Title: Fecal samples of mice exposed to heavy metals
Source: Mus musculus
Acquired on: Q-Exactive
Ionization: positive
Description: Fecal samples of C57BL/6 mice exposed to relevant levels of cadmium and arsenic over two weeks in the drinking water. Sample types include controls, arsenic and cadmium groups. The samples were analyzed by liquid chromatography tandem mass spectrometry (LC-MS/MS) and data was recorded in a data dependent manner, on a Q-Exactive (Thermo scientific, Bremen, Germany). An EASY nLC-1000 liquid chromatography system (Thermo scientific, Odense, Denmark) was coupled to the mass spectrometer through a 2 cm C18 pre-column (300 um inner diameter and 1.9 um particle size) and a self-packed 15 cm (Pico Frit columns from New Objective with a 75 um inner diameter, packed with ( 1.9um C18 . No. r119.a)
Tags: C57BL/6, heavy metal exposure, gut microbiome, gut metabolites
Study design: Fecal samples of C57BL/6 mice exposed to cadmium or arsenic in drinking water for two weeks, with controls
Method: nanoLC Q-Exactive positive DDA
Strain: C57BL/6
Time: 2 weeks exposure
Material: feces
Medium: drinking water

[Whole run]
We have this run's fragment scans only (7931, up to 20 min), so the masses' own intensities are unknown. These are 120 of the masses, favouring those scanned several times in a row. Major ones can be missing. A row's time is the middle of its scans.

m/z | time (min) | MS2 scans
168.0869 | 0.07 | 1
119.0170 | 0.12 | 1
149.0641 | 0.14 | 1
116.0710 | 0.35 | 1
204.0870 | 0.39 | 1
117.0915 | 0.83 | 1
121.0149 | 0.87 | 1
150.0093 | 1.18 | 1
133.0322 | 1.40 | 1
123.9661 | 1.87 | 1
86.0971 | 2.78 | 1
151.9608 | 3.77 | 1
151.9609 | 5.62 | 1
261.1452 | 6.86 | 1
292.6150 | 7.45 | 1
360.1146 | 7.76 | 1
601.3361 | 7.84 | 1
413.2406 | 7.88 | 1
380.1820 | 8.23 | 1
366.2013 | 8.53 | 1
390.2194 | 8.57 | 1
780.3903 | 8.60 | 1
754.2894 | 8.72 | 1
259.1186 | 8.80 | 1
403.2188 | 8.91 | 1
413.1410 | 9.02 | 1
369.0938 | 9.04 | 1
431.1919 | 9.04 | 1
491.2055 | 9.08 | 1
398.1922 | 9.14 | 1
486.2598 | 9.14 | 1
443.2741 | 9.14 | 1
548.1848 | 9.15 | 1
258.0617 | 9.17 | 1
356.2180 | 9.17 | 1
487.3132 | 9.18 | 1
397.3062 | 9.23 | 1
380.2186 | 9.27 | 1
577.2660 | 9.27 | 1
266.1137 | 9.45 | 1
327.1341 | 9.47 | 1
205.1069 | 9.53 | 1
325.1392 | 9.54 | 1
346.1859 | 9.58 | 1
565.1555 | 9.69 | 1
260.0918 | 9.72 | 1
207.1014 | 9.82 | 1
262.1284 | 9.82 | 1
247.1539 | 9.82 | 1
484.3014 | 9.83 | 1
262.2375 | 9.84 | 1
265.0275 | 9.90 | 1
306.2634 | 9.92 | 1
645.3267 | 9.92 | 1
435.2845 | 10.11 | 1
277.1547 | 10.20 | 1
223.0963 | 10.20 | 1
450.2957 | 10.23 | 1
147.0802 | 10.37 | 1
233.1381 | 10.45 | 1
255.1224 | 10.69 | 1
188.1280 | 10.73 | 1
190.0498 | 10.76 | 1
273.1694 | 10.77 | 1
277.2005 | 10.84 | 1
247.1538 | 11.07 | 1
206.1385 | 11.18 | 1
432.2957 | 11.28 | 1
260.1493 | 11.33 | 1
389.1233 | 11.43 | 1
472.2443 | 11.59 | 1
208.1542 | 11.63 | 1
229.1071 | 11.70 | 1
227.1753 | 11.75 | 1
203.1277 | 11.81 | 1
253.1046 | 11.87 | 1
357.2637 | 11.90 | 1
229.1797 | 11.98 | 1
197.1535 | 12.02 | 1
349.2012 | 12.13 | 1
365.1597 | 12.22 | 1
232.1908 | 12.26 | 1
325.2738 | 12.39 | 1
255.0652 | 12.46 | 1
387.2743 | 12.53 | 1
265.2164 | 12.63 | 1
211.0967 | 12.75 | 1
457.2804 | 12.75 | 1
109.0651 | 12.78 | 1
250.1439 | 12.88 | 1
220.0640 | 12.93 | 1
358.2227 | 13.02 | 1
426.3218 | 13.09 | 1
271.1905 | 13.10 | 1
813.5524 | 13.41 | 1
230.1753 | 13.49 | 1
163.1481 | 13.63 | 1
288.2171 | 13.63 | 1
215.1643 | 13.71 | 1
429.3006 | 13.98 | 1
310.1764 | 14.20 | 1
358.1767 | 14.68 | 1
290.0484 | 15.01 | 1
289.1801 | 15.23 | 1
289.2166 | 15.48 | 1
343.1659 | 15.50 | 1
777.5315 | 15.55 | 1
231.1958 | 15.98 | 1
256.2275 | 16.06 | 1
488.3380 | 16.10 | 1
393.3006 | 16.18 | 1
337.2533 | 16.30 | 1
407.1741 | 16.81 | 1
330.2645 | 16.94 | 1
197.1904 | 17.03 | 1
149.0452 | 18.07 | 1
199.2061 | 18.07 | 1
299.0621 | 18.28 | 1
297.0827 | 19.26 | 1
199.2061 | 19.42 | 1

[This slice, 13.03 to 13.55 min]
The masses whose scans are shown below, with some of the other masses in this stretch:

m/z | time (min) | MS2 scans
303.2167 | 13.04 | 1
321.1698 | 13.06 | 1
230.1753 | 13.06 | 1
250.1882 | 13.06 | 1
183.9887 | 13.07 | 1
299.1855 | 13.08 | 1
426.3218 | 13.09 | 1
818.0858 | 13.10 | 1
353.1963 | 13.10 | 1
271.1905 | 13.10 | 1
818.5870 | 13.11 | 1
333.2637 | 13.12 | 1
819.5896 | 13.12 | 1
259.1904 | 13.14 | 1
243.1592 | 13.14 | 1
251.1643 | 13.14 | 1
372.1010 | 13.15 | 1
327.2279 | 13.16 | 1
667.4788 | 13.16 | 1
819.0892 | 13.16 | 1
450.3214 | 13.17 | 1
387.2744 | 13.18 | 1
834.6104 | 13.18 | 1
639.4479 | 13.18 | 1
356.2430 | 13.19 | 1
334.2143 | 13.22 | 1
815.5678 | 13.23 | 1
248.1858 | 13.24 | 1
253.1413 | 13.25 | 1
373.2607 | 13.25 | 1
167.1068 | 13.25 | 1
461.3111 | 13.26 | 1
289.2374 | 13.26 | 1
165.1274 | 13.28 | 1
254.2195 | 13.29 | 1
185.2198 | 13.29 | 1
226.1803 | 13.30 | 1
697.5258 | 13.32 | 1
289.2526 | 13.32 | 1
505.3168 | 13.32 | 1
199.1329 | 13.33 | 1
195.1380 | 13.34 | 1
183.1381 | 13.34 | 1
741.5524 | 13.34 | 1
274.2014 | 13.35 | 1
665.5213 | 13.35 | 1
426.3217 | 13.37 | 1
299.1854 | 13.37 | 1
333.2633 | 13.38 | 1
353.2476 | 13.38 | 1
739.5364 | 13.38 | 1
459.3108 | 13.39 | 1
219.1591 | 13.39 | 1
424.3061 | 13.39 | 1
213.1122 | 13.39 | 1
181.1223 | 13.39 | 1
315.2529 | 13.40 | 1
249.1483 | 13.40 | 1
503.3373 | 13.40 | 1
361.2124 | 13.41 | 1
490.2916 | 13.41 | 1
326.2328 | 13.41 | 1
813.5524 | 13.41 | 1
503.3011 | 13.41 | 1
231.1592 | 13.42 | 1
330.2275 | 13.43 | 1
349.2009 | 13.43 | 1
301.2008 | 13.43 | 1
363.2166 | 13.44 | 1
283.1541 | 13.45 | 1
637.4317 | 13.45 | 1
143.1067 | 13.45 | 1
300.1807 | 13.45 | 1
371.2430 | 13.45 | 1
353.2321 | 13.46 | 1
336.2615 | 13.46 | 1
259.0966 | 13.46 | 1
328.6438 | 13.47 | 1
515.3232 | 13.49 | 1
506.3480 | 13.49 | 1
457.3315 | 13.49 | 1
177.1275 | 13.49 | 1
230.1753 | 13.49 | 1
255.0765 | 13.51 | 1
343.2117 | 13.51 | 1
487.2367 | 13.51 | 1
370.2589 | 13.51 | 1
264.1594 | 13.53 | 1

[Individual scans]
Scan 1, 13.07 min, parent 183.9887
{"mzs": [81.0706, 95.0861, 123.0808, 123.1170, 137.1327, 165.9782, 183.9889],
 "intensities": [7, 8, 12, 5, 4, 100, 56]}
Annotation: Mass differences fit H2O to 165.9782. Best ion formula, uncertain: C7H6NOS2+.
Structure candidates for C7H5NOS2 [M+H]+, most likely first: 2-hydroxysulfanyl-1,3-benzothiazole, OSc1nc2ccccc2s1 0.42; something else 0.58

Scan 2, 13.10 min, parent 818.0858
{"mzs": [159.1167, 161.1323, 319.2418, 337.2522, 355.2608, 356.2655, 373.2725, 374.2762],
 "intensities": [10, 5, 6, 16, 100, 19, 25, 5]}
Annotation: Fragments with one fitting formula: 161.1323 C12H17+, 159.1167 C12H15+. Formula: undetermined. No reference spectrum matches.

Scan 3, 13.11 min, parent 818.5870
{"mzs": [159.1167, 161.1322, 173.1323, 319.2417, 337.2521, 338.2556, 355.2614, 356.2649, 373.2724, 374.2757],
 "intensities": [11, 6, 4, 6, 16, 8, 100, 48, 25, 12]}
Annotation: Ion formula C48H81O10+; adduct and structure open. What was isolated is the M+1 isotope of that ion.

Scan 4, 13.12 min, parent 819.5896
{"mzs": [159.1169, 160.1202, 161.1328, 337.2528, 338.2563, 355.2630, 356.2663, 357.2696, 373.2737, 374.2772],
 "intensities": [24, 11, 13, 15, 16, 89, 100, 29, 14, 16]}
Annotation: Ion formula C48H81O10+; adduct and structure open. What was isolated is the M+2 isotope of that ion.

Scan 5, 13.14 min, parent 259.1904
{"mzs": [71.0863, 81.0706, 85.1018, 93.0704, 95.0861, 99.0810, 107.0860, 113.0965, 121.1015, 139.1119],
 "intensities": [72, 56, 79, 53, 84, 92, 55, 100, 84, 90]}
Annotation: Assigned product ions: 113.0965 C7H13O+, 99.0810 C6H11O+. Tentatively the lipid FA 14:1;O2 (C14H26O4, [M+H]+).

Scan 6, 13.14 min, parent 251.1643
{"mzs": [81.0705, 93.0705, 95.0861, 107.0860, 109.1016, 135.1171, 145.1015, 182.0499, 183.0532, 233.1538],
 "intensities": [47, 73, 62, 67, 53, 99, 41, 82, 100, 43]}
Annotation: Mass differences fit H2O to 233.1538. Assigned ions: 135.1171 C10H15+, 107.0860 C8H11+, 95.0861 C7H11+, 93.0705 C7H9+. Likely formula C15H22O3 ([M+H]+, ion C15H23O3+).

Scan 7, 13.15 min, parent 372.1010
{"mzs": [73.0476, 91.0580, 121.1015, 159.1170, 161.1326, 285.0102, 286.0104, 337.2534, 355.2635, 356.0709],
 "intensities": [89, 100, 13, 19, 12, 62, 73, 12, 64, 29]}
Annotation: Reads as metal adduct ion.

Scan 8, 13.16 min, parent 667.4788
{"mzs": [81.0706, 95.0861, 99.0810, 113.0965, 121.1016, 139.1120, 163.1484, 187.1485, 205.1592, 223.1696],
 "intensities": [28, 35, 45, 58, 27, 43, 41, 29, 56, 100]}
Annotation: Formula candidates: C38H67O9+ 0.59. Top candidate: [M+H]+ of C38H66O9. Under C38H67O9+: fragments: 223.1696 C14H23O2+, 205.1592 C14H21O+, 163.1484 C12H19+, 139.1120 C9H15O+, 113.0965 C7H13O+, 99.0810 C6H11O+. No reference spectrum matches.

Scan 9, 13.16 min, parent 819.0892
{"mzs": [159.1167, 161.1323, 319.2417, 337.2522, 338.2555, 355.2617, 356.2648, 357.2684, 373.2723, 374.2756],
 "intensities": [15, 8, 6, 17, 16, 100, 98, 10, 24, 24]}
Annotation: Fragments with one fitting formula: 161.1323 C12H17+, 159.1167 C12H15+. Formula: undetermined. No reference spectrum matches.

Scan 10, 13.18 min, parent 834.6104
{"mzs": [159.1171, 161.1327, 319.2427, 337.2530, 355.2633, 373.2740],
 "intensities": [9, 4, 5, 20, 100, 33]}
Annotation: Fragment formulas: 373.2740 C24H37O3+, 355.2633 C24H35O2+. Best ion formula, uncertain: C48H84NO10+.

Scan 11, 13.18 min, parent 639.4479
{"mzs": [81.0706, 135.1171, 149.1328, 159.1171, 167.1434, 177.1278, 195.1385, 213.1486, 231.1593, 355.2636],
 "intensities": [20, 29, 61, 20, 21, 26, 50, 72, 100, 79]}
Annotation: Best ion formula, uncertain: C36H63O9+. This ion alone may not settle the call.

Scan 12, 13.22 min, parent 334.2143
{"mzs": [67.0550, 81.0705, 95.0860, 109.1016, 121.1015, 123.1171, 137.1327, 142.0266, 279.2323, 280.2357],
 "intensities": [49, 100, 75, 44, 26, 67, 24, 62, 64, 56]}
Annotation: Fragments with one fitting formula: 123.1171 C9H15+, 109.1016 C8H13+, 95.0860 C7H11+, 81.0705 C6H9+, 67.0550 C5H7+. Formula: undetermined. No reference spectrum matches.

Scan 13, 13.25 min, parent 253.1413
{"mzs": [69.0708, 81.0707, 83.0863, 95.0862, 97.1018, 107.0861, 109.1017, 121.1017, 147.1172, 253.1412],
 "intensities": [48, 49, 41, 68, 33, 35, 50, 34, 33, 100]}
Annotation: Fragments: 109.1017 C8H13+, 95.0862 C7H11+, 81.0707 C6H9+, 69.0708 C5H9+. Likely formula C12H22O4 ([M+Na]+, ion C12H22NaO4+).

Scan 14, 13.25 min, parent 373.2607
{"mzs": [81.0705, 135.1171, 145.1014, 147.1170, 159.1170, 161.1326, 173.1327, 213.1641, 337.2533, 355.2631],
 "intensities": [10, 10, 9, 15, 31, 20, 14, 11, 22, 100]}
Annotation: Best ion formula, uncertain: C20H37O6+. A better scan would help confirm this. Some main peaks are unassigned, so the spectrum may be mixed.

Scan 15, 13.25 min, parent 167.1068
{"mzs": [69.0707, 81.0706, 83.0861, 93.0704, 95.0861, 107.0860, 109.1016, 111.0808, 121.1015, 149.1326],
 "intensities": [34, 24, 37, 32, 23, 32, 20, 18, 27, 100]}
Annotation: Mass differences fit CH2O2 to 121.1015, C2H4O2 to 107.0860. Fragment formulas: 121.1015 C9H13+, 107.0860 C8H11+, 93.0704 C7H9+, 83.0861 C6H11+, 81.0706 C6H9+, 69.0707 C5H9+. Ion formula C10H15O2+; adduct and structure open.

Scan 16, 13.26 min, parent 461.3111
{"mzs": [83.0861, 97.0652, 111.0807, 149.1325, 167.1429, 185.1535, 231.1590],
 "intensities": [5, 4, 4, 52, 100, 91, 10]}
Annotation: Fragments: 231.1590 C12H23O4+, 185.1535 C11H21O2+, 167.1429 C11H19O+, 149.1325 C11H17+. Best ion formula, uncertain: C24H45O8+.

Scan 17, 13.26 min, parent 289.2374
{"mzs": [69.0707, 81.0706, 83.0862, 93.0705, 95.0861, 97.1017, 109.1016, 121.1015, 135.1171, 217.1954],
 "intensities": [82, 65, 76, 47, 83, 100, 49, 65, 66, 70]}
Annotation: Assigned ions: 97.1017 C7H13+, 95.0861 C7H11+, 83.0862 C6H11+, 69.0707 C5H9+. Likely formula C16H32O4 ([M+H]+, ion C16H33O4+). Likely class: Fatty Acyls.
Structure candidates for C16H32O4 [M+H]+, most likely first: 10,16-dihydroxyhexadecanoic acid, O=C(O)CCCCCCCCC(O)CCCCCCO 0.13; 9,16-dihydroxy-palmitic acid, O=C(O)CCCCCCCC(O)CCCCCCCO 0.05; 11,16-dihydroxyhexadecanoic acid, O=C(O)CCCCCCCCCC(O)CCCCCO 0.03; something else 0.79

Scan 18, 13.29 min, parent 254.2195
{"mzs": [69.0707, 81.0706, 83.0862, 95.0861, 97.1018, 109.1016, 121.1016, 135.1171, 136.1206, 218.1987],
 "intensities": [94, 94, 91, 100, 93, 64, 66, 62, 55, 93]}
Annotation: Mass differences fit 2 H2O to 218.1987. Best ion formula, uncertain: C16H29O2+. What was isolated is the M+1 isotope of that ion.

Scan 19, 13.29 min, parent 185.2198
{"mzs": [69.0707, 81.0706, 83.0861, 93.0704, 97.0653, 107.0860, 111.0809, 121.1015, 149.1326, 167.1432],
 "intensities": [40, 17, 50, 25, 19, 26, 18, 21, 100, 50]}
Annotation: Formula: undetermined. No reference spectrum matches.

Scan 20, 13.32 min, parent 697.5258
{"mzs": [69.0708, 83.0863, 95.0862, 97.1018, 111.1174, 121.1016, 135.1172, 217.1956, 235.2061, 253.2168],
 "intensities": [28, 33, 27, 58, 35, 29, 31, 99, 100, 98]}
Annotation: Formula candidates: C40H73O9+ 0.70. Top candidate: [M+H]+ of C40H72O9. Under C40H73O9+: assigned product ions: 253.2168 C16H29O2+, 235.2061 C16H27O+, 217.1956 C16H25+, 97.1018 C7H13+. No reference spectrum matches.

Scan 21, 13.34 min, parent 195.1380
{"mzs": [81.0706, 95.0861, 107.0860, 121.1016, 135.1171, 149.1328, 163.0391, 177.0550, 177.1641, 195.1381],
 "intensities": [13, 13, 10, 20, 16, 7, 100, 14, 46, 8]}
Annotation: Mass differences fit C2H4O2 to 135.1171. Assigned ions: 149.1328 C11H17+, 135.1171 C10H15+, 121.1016 C9H13+, 107.0860 C8H11+, 95.0861 C7H11+, 81.0706 C6H9+. Ion formula C12H19O2+; adduct and structure open. Some main peaks are unassigned, so the spectrum may be mixed.

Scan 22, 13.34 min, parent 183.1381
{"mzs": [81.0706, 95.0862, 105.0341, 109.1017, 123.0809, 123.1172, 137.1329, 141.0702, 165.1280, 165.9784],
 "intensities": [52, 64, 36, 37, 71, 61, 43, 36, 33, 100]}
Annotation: Mass differences fit H2O to 165.1280, CH2O2 to 137.1329, C2H4O2 to 123.1172. Likely formula C11H18O2 ([M+H]+, ion C11H19O2+).

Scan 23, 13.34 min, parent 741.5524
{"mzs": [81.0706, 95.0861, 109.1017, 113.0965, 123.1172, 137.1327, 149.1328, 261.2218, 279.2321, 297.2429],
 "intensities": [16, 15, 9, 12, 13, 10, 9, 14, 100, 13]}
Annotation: Fragment formulas: 297.2429 C18H33O3+, 279.2321 C18H31O2+, 261.2218 C18H29O+, 123.1172 C9H15+, 95.0861 C7H11+, 81.0706 C6H9+. Best ion formula, uncertain: C42H77O10+.

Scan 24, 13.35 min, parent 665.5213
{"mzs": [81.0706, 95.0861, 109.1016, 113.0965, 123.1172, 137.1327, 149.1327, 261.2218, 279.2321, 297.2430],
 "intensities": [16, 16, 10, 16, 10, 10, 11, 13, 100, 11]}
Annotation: Peaks explained: 279.2321 C18H31O2+, 261.2218 C18H29O+, 149.1327 C11H17+, 113.0965 C7H13O+, 95.0861 C7H11+, 81.0706 C6H9+. Best ion formula, uncertain: C36H73O10+.

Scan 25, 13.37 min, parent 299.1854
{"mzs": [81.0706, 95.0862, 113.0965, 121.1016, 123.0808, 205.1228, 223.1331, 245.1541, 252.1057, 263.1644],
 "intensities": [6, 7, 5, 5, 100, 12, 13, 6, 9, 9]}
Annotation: Fragment formulas: 263.1644 C16H23O3+, 223.1331 C13H19O3+, 205.1228 C13H17O2+, 123.0808 C8H11O+, 95.0862 C7H11+, 81.0706 C6H9+. Likely formula C16H26O5 ([M+H]+, ion C16H27O5+).
Structure candidates for C16H26O5 [M+H]+, most likely first: CC1CCC2(C)C(C)C(O)OC3OC4(C)CCC1C32OO4 0.19; CC1CCC2C(C)C(O)OC3OC4(C)CCC1C32COO4 0.06; CC1CCC2C(C)C(O)OC3OC4(C)CCCC1C32OO4 0.06; COC1OC(OC(C)=O)C23OCCC2C(C)CCC3C1C 0.03; CC1CCC2C(C)C(CO)OC3OC4(C)CCC1C32OO4 0.03; something else 0.63

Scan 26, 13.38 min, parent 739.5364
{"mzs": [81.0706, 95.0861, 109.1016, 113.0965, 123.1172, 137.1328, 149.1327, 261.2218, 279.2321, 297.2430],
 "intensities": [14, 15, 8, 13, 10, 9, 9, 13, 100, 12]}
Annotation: Fragments with one fitting formula: 149.1327 C11H17+, 137.1328 C10H17+, 123.1172 C9H15+, 95.0861 C7H11+, 81.0706 C6H9+. Formula candidates: C42H75O10+ 0.46. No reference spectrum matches.

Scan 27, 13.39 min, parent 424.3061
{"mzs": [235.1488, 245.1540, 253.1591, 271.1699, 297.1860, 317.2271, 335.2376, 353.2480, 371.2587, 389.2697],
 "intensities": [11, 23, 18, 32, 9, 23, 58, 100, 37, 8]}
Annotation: Tentatively 7-Ketodeoxycholic acid, CC(CCC(=O)O)C1CCC2C3C(=O)CC4CC(O)CCC4(C)C3CC(O)C12C (C24H38O5, [M+NH4]+). Likely class: Steroids and steroid derivatives.
Structure candidates for C24H38O5 [M+NH4]+, most likely first: 7-Ketodeoxycholic acid, CC(CCC(=O)O)C1CCC2C3C(=O)CC4CC(O)CCC4(C)C3CC(O)C12C 0.66; something else 0.34

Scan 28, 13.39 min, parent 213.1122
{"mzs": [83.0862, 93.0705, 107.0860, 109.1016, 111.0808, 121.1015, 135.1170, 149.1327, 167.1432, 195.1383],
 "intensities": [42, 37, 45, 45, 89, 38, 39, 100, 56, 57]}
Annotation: Fragments: 111.0808 C7H11O+, 107.0860 C8H11+. Ion formula C11H17O4+; adduct and structure open.

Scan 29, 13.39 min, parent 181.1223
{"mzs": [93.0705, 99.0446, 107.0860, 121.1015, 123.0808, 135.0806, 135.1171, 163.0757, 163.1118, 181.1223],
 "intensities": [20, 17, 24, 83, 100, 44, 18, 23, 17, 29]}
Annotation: Fragments: 135.0806 C9H11O+, 123.0808 C8H11O+, 121.1015 C9H13+, 107.0860 C8H11+. Ion formula C11H17O2+; adduct and structure open.

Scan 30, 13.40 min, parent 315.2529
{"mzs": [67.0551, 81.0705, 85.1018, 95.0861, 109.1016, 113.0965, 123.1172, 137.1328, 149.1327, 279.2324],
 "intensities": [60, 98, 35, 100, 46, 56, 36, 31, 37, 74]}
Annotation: Mass differences fit 2 H2O to 279.2324. Assigned ions: 279.2324 C18H31O2+, 95.0861 C7H11+, 81.0705 C6H9+. Likely formula C18H34O4 ([M+H]+, ion C18H35O4+). Likely class: Fatty Acyls.

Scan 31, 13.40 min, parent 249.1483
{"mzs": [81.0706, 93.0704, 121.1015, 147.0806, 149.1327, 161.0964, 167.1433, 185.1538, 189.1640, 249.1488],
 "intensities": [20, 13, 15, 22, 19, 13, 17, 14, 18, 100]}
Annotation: Assigned product ions: 167.1433 C11H19O+, 149.1327 C11H17+, 147.0806 C10H11O+, 81.0706 C6H9+. Ion formula C15H21O3+; adduct and structure open.

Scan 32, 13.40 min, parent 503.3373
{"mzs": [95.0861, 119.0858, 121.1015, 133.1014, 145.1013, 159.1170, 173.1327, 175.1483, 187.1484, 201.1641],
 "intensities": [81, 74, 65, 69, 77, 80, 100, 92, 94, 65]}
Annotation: Fragment formulas: 187.1484 C14H19+, 175.1483 C13H19+, 173.1327 C13H17+, 159.1170 C12H15+, 145.1013 C11H13+, 95.0861 C7H11+. Formula C30H46O6, ion [M+H]+. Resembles ilexgeninA (CC1CCC2(C(=O)O)CCC3(C)C(=CCC4C5(C)CCC(O)C(C)(C(=O)O)C5CCC43C)C2C1(C)O) but not peak for peak; possibly an isomer. Belongs to Lipids and lipid-like molecules / Prenol lipids.

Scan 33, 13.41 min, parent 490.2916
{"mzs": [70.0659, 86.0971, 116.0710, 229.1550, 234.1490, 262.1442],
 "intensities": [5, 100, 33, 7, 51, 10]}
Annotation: Best ion formula, uncertain: C26H40N3O6+. Likely class: Carboxylic acids and derivatives.

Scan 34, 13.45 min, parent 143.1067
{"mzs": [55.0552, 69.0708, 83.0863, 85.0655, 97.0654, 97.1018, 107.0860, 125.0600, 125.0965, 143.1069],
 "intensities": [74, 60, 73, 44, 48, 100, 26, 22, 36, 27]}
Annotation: Mass differences fit H2O to 125.0965, CH2O2 to 97.1018, C2H6O to 97.0654, C2H4O2 to 83.0863. Peaks explained: 97.1018 C7H13+, 97.0654 C6H9O+, 85.0655 C5H9O+, 83.0863 C6H11+, 69.0708 C5H9+, 55.0552 C4H7+. Likely formula C8H14O2 ([M+H]+, ion C8H15O2+).

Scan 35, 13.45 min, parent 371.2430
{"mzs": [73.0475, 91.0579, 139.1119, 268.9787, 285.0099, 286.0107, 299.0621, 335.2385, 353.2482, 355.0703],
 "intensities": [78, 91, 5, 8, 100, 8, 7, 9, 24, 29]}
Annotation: Reads as siloxane background ion.

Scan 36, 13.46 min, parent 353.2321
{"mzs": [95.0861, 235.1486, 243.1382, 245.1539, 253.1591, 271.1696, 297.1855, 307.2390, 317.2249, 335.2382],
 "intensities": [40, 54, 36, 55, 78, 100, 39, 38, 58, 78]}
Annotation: Best ion formula, uncertain: C18H34NaO5+. This ion alone may not settle the call.

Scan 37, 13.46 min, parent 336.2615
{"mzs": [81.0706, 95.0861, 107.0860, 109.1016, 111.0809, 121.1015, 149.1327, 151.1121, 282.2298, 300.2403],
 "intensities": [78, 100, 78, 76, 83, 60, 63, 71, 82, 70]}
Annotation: Mass differences fit 2 H2O to 300.2403, 3 H2O to 282.2298. Fragments with one fitting formula: 121.1015 C9H13+, 109.1016 C8H13+, 107.0860 C8H11+, 95.0861 C7H11+, 81.0706 C6H9+. Formula: undetermined. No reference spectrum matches.

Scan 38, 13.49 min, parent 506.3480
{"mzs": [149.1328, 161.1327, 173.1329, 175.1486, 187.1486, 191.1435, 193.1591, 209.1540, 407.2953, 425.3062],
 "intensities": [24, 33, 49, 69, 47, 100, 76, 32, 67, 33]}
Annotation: Best ion formula, uncertain: C29H48NO6+. A better scan would help confirm this.

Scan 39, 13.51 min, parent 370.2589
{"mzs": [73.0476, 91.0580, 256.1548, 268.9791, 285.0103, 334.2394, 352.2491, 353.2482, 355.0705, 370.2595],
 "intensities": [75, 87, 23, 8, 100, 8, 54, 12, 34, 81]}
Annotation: Mass differences fit H2O to 352.2491. Peaks explained: 352.2491 C20H34NO4+, 256.1548 C13H22NO4+. Ion formula C20H36NO5+; adduct and structure open. Some main peaks are unassigned, so the spectrum may be mixed.

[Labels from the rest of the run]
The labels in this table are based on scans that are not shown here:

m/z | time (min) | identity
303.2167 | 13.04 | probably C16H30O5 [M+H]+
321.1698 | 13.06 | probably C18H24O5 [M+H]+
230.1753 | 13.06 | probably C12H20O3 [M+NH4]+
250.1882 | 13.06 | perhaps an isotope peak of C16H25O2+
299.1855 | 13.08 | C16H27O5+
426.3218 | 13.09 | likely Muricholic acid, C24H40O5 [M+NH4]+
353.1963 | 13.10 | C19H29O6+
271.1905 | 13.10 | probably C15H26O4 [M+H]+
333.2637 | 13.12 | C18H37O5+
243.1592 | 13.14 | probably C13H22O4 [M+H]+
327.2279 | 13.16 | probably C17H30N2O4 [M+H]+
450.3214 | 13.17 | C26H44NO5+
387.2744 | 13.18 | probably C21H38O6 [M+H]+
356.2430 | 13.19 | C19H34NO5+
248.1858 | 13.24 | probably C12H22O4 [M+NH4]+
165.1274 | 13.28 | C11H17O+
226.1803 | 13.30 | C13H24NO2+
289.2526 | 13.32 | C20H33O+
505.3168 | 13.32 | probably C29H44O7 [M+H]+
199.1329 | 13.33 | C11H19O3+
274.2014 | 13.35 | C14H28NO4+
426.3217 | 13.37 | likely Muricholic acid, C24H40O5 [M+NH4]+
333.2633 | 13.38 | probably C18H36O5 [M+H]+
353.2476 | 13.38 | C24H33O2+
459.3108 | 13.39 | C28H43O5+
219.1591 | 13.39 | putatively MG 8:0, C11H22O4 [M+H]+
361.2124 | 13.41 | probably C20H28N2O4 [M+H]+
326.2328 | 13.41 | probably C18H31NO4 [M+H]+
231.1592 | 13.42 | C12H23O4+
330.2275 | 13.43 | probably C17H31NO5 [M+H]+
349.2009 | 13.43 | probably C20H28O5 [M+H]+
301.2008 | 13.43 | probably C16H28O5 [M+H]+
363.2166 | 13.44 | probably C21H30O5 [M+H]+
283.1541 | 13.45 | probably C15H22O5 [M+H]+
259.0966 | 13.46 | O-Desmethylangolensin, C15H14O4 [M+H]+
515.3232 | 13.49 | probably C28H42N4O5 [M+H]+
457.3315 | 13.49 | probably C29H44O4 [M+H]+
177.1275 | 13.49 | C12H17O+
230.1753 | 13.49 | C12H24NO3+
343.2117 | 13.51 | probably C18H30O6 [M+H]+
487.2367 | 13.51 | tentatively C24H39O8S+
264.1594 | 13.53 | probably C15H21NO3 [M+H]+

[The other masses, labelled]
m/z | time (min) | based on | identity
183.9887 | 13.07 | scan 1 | tentatively C7H6NOS2+
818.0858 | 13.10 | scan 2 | not assigned
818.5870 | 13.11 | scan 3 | perhaps an isotope peak of C48H81O10+
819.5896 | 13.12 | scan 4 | perhaps an isotope peak of C48H81O10+
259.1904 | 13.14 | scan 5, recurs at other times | tentatively FA 14:1;O2, C14H26O4 [M+H]+ (perhaps background, or a peak's tail)
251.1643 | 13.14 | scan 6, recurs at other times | probably C15H22O3 [M+H]+ (perhaps background, or a peak's tail)
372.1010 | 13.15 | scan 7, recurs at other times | probably a metal adduct ion (perhaps background, or a peak's tail)
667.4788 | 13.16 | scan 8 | not assigned
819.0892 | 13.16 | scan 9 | not assigned
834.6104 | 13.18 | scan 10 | tentatively C48H84NO10+
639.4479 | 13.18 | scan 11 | tentatively C36H63O9+
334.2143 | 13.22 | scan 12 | not assigned
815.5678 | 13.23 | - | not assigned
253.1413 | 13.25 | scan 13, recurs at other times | probably C12H22O4 [M+Na]+ (perhaps background, or a peak's tail)
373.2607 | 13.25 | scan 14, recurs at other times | tentatively C20H37O6+ (the spectrum may be mixed) (perhaps background, or a peak's tail)
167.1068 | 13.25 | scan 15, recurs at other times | C10H15O2+ (perhaps background, or a peak's tail)
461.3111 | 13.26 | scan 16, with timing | probably [2M+H]+ of the molecule that gives 248.1858 (C12H22O4)
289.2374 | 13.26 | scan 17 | probably C16H32O4 [M+H]+
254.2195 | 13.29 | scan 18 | perhaps an isotope peak of C16H29O2+
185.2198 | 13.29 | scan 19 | not assigned
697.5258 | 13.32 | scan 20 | not assigned
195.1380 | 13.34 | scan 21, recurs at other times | probably C12H19O2+ (the spectrum may be mixed) (perhaps background, or a peak's tail)
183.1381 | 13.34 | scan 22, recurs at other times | probably C11H18O2 [M+H]+ (perhaps background, or a peak's tail)
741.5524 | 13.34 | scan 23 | tentatively C42H77O10+
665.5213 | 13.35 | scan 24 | tentatively C36H73O10+
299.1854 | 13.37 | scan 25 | probably C16H26O5 [M+H]+
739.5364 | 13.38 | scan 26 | not assigned
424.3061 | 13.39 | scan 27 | tentatively 7-Ketodeoxycholic acid, C24H38O5 [M+NH4]+
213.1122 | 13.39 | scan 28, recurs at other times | C11H17O4+ (perhaps background, or a peak's tail)
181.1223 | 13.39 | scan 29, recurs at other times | C11H17O2+ (perhaps background, or a peak's tail)
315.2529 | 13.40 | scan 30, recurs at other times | probably C18H34O4 [M+H]+ (perhaps background, or a peak's tail)
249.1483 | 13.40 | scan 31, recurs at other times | C15H21O3+ (perhaps background, or a peak's tail)
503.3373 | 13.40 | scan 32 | tentatively ilexgeninA or an isomer, C30H46O6 [M+H]+
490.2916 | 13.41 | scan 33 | tentatively C26H40N3O6+
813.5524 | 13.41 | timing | probably [2M+H]+ of the molecule that gives 424.3061 (tentatively 7-Ketodeoxycholic acid)
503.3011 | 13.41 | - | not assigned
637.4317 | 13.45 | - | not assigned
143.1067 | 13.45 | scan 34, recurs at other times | probably C8H14O2 [M+H]+ (perhaps background, or a peak's tail)
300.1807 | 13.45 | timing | probably [M+NH4]+ of the molecule that gives 283.1541 (C15H22O5)
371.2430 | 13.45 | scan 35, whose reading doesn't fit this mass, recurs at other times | not assigned (perhaps background, or a peak's tail)
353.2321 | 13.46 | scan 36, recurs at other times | tentatively C18H34NaO5+ (perhaps background, or a peak's tail)
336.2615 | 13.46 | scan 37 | not assigned
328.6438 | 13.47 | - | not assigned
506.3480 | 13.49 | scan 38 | tentatively C29H48NO6+
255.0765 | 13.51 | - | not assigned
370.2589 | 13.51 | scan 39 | probably C20H36NO5+ (the spectrum may be mixed)

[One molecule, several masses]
- At 13.24 min, 2 masses probably come from one molecule, C12H22O4: 248.1858 [M+NH4]+ and 461.3111 [2M+H]+.
- At 13.39 min, 2 masses probably come from one molecule, tentatively 7-Ketodeoxycholic acid (C24H38O5): 424.3061 [M+NH4]+ and 813.5524 [2M+H]+.
- At 13.45 min, 2 masses probably come from one molecule, C15H22O5: 283.1541 [M+H]+ and 300.1807 [M+NH4]+.